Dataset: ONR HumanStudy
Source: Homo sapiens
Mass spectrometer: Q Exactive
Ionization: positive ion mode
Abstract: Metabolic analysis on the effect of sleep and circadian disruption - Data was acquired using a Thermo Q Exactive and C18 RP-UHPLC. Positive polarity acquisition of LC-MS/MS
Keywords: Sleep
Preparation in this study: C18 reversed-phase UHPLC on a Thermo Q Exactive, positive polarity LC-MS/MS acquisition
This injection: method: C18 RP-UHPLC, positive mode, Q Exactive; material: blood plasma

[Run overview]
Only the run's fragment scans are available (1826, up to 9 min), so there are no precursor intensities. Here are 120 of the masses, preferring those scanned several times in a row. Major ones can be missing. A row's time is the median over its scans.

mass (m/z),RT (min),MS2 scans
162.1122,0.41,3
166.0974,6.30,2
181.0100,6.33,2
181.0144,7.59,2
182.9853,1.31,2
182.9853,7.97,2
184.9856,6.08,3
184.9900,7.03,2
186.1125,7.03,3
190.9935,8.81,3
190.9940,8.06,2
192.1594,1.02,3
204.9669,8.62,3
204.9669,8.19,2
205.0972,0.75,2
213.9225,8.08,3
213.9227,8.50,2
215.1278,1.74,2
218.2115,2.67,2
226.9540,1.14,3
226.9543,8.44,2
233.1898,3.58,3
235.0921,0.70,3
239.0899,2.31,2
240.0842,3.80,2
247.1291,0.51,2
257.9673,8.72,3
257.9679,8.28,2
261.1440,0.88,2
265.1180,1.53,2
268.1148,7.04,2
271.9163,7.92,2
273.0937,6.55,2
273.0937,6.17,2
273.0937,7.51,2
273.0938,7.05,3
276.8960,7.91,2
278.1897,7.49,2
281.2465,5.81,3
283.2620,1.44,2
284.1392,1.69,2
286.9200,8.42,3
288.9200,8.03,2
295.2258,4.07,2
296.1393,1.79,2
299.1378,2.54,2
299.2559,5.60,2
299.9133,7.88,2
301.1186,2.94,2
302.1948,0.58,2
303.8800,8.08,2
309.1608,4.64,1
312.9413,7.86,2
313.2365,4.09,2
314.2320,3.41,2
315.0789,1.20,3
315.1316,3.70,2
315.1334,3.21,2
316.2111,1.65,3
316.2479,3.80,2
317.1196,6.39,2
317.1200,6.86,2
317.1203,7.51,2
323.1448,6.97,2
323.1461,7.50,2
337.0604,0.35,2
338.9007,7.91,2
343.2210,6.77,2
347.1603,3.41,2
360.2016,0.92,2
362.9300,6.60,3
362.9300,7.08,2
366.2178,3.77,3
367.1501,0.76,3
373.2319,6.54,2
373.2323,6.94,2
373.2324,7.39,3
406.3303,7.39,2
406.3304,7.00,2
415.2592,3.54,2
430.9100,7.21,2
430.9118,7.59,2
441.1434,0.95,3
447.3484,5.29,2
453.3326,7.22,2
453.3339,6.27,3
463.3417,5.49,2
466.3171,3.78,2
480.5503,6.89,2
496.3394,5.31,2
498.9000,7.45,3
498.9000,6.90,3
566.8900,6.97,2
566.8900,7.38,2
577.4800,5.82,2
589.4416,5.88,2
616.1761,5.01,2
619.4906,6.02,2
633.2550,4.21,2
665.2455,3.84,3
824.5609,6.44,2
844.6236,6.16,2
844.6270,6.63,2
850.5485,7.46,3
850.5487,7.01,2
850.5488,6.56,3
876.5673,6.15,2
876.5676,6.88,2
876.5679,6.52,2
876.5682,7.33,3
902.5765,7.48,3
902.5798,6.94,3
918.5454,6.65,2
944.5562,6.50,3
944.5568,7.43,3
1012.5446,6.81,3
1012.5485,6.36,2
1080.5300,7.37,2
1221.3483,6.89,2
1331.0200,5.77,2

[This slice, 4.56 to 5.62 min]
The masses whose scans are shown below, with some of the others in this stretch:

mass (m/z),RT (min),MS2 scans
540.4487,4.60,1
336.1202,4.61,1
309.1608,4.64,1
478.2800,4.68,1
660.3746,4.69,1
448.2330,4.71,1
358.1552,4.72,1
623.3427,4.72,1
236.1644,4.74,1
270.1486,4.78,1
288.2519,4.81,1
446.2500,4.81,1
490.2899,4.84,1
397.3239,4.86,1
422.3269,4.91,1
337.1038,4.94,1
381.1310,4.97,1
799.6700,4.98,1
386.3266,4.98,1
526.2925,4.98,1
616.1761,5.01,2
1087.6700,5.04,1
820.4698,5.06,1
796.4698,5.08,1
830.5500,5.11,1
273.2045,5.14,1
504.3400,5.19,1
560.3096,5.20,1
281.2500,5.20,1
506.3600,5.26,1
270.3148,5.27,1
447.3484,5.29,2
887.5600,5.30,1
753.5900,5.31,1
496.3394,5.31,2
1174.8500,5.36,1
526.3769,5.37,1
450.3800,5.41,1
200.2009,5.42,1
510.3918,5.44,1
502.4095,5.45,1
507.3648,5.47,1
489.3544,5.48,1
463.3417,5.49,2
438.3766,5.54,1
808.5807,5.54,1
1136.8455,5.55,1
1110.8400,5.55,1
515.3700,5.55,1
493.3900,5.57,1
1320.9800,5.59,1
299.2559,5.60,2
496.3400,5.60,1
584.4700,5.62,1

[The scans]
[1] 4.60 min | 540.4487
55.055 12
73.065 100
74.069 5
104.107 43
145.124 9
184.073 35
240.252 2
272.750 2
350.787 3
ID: By mass alone: 104.107 C5H14NO+, 55.055 C4H7+. Commonly read as 104.107 (choline), though other structures fit.

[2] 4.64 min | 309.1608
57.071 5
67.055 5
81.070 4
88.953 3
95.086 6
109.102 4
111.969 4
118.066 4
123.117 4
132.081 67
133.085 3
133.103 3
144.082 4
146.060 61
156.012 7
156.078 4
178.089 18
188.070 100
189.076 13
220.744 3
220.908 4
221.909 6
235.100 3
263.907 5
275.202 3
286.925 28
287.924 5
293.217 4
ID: Best ion formula, uncertain: C19H21N2O2+. (p = 0.57).
Peaks: 57.071: C4H9+; 67.055: C5H7+; 81.070: C6H9+; 95.086: C7H11+; 118.066: C8H8N+; 132.081: C9H10N+; 146.060: C9H8NO+; 188.070: C11H10NO2+

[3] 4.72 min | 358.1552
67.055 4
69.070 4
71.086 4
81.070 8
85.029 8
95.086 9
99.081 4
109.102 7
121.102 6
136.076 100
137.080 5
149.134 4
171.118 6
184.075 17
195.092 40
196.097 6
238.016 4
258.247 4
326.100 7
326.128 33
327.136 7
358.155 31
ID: Neutral losses: CH4O to 326.128. By mass alone: 109.102 C8H13+, 95.086 C7H11+, 85.029 C4H5O2+, 81.070 C6H9+.

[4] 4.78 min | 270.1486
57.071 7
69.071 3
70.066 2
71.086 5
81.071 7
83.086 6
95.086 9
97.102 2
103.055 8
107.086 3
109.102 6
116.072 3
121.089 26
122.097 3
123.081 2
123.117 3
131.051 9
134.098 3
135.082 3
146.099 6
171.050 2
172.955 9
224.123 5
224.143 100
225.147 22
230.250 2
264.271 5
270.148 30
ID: Likely formula C17H19NO2 ([M+H]+, ion C17H20NO2+). (p = 0.96).
Peaks: 57.071: C4H9+; 71.086: C5H11+; 81.071: C6H9+; 83.086: C6H11+; 95.086: C7H11+; 103.055: C8H7+; 121.089: C8H11N+•; 224.143: C16H18N+; 270.148: C17H20NO2+ precursor

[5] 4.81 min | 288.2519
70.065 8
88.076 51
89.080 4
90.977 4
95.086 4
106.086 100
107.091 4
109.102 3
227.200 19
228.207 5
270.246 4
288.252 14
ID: Neutral formula C16H33NO3 ([M+H]+); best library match Lauryl diethanolamide, SMILES CCCCCCCCCCCC(=O)N(CCO)CCO. The spectrum does not place double bonds or branches.
Peaks: 70.065: C4H8N+; 88.076: C4H10NO+; 95.086: C7H11+; 106.086: C4H12NO2+; 109.102: C8H13+; 227.200: C14H27O2+; 288.252: C16H34NO3+ precursor

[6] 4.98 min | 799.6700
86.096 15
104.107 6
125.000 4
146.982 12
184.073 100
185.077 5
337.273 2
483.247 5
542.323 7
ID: Lipid SM 41:2;O2 (C46H91N2O6P, [M+H]+); chains and positions are not fixed. (p = 0.96).
Peaks: 86.096: C5H12N+; 104.107: C5H14NO+; 125.000: C2H6O4P+; 184.073: C5H15NO4P+

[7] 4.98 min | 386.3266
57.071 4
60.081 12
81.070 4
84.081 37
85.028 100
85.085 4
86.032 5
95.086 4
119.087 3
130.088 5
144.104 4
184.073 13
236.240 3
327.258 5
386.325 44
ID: Ion formula C22H44NO4+; adduct and structure open. (p = 0.99).
Peaks: 60.081: C3H10N+; 84.081: C5H10N+; 85.028: C4H5O2+; 95.086: C7H11+; 386.325: C22H44NO4+ precursor

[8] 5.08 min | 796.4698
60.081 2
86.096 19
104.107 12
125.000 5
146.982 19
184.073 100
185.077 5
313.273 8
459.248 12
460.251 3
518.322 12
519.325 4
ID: By mass alone: 104.107 C5H14NO+, 86.096 C5H12N+.

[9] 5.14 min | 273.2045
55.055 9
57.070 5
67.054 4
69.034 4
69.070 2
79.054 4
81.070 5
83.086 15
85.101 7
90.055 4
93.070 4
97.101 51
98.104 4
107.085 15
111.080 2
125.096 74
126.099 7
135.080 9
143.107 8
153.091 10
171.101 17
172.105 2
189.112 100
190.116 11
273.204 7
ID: Likely formula C15H28O4 ([M+H]+, ion C15H29O4+). (p = 0.96).
Peaks: 55.055: C4H7+; 57.070: C4H9+; 67.054: C5H7+; 81.070: C6H9+; 83.086: C6H11+; 85.101: C6H13+; 97.101: C7H13+; 107.085: C8H11+; 125.096: C8H13O+; 135.080: C9H11O+; 143.107: C8H15O2+; 171.101: C9H15O3+; 189.112: C9H17O4+; 273.204: C15H29O4+ precursor
Structure candidates for C15H28O4 [M+H]+, most likely first: dipropan-2-yl nonanedioate, CC(C)OC(=O)CCCCCCCC(=O)OC(C)C: 0.22; not listed: 0.78

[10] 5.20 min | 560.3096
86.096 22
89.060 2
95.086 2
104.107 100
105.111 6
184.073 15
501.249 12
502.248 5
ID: Probably LPC 18:1, C26H52NO7P, as [M+K]+. (p = 0.84).
Peaks: 86.096: C5H12N+; 104.107: C5H14NO+

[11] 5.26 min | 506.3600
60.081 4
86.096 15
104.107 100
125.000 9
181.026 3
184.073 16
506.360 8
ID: Lipid LPC O-18:2 (C26H52NO6P, [M+H]+); chains and positions are not fixed. (p = 0.92).
Peaks: 60.081: C3H10N+; 86.096: C5H12N+; 104.107: C5H14NO+; 125.000: C2H6O4P+; 184.073: C5H15NO4P+; 506.360: C26H53NO6P+ precursor

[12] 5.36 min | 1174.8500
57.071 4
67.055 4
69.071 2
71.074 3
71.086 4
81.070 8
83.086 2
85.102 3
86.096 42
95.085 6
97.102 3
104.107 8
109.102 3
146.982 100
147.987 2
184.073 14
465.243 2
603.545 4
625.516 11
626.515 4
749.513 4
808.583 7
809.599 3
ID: By mass alone: 104.107 C5H14NO+, 95.085 C7H11+, 86.096 C5H12N+, 81.070 C6H9+.

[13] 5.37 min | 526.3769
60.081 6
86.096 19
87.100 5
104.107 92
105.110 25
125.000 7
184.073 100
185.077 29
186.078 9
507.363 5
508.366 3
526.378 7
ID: Best ion formula, uncertain: C26H55NO7P+. The selected precursor is its M+2 isotope peak. (p = 0.84)

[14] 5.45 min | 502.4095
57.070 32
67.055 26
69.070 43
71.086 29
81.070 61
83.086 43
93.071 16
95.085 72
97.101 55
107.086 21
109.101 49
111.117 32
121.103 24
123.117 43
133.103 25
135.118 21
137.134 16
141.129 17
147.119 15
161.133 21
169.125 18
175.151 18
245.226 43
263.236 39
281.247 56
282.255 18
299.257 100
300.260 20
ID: Likely formula C28H52O6 ([M+NH4]+, ion C28H56NO6+). (p = 0.97).
Peaks: 57.070: C4H9+; 67.055: C5H7+; 69.070: C5H9+; 71.086: C5H11+; 81.070: C6H9+; 83.086: C6H11+; 93.071: C7H9+; 95.085: C7H11+; 97.101: C7H13+; 107.086: C8H11+; 109.101: C8H13+; 111.117: C8H15+; 123.117: C9H15+; 161.133: C12H17+; 245.226: C18H29+; 263.236: C18H31O+; 281.247: C18H33O2+; 299.257: C18H35O3+

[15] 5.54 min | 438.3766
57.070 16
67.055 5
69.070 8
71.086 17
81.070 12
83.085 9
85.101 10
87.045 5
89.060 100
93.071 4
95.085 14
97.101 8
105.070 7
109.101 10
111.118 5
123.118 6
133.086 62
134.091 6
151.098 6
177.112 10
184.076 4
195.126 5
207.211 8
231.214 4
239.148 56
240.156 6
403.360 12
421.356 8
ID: Likely formula C23H48O6 ([M+NH4]+, ion C23H52NO6+). A better scan would help confirm this. (p = 0.90).
Peaks: 57.070: C4H9+; 67.055: C5H7+; 69.070: C5H9+; 71.086: C5H11+; 81.070: C6H9+; 83.085: C6H11+; 85.101: C6H13+; 87.045: C4H7O2+; 93.071: C7H9+; 95.085: C7H11+; 97.101: C7H13+; 105.070: C8H9+; 109.101: C8H13+; 111.118: C8H15+; 207.211: C15H27+; 239.148: C10H23O6+

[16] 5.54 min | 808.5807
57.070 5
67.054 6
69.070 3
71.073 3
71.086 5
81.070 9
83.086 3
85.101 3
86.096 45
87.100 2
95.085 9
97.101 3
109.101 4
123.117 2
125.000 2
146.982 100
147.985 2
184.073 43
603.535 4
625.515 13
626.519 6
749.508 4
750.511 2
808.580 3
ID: Best ion formula, uncertain: C44H84NNaO8P+. (p = 0.77).
Peaks: 57.070: C4H9+; 67.054: C5H7+; 71.086: C5H11+; 81.070: C6H9+; 86.096: C5H12N+; 95.085: C7H11+; 109.101: C8H13+; 146.982: C2H5NaO4P+; 749.508: C41H75NaO8P+; 808.580: C44H84NNaO8P+ precursor

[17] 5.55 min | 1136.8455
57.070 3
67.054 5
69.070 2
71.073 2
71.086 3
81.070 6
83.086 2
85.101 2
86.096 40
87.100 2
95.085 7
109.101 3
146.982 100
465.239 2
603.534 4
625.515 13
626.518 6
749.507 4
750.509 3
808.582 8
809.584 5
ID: By mass alone: 95.085 C7H11+, 86.096 C5H12N+, 81.070 C6H9+.

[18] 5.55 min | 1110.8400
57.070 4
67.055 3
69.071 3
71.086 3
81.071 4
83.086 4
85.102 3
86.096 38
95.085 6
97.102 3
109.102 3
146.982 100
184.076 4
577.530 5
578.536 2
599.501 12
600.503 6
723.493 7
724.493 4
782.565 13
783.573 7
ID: By mass alone: 95.085 C7H11+, 86.096 C5H12N+.

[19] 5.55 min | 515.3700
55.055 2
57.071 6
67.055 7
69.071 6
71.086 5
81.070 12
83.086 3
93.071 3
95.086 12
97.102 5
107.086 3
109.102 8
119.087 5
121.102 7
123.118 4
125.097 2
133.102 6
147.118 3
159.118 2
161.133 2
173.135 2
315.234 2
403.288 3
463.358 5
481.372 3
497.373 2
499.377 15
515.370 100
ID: Best ion formula, uncertain: C32H51O5+. (p = 0.69).
Peaks: 55.055: C4H7+; 57.071: C4H9+; 67.055: C5H7+; 69.071: C5H9+; 71.086: C5H11+; 81.070: C6H9+; 83.086: C6H11+; 93.071: C7H9+; 95.086: C7H11+; 97.102: C7H13+; 107.086: C8H11+; 123.118: C9H15+; 125.097: C8H13O+; 133.102: C10H13+; 159.118: C12H15+; 161.133: C12H17+; 515.370: C32H51O5+ precursor

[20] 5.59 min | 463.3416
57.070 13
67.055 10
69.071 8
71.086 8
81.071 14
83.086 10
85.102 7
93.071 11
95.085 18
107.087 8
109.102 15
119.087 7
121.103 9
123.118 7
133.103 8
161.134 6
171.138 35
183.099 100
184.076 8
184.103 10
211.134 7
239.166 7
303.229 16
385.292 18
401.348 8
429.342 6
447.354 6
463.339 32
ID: Best ion formula, uncertain: C28H47O5+.

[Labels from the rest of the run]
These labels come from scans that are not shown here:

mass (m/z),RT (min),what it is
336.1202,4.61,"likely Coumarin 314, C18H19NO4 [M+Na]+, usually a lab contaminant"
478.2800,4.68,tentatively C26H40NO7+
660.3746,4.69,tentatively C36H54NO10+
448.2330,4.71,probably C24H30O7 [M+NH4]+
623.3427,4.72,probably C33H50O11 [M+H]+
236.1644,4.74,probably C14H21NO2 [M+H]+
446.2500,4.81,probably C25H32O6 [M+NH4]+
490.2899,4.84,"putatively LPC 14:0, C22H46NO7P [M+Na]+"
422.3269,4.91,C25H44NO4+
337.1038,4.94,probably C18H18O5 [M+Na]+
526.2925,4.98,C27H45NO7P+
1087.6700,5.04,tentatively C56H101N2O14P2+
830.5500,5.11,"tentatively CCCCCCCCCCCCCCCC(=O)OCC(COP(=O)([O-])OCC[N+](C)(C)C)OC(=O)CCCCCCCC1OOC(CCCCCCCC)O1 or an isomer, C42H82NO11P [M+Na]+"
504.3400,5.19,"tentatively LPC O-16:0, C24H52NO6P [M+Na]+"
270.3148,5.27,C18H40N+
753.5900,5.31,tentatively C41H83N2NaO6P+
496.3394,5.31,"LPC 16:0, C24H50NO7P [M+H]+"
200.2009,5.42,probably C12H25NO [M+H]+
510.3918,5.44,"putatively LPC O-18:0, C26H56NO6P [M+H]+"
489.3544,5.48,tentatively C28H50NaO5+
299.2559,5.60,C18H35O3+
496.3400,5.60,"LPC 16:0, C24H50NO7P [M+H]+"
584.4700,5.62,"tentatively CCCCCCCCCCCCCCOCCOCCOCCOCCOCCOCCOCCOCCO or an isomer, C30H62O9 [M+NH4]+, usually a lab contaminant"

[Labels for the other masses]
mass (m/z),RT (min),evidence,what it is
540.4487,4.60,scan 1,unknown
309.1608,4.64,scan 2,tentatively C19H21N2O2+
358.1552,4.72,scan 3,unknown
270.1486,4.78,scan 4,probably C17H19NO2 [M+H]+
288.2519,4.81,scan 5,"putatively Lauryl diethanolamide or an isomer, C16H33NO3 [M+H]+, usually a lab contaminant"
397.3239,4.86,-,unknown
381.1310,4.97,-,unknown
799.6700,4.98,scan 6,"SM 41:2;O2, C46H91N2O6P [M+H]+"
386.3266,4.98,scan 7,C22H44NO4+
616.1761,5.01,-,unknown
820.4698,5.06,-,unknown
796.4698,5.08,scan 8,unknown
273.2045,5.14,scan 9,probably C15H28O4 [M+H]+
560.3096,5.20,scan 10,"likely LPC 18:1, C26H52NO7P [M+K]+"
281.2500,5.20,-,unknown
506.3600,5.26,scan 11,"LPC O-18:2, C26H52NO6P [M+H]+"
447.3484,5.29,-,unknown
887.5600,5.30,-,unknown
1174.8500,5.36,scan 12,unknown
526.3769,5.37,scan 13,perhaps an isotope peak of C26H55NO7P+
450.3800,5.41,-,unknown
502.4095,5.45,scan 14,probably C28H52O6 [M+NH4]+
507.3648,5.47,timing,probably [M+Na]+ of the molecule that gives 502.4095 (C28H52O6)
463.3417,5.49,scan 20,tentatively C28H47O5+
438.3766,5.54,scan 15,probably C23H48O6 [M+NH4]+
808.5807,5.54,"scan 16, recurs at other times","tentatively C44H84NNaO8P+ (perhaps background, or a peak's tail)"
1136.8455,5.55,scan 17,unknown
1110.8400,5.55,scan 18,unknown
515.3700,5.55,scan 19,tentatively C32H51O5+
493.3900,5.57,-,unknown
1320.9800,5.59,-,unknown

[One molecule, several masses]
- At 5.45 min, 2 masses probably come from one molecule, C28H52O6: 502.4095 [M+NH4]+ and 507.3648 [M+Na]+.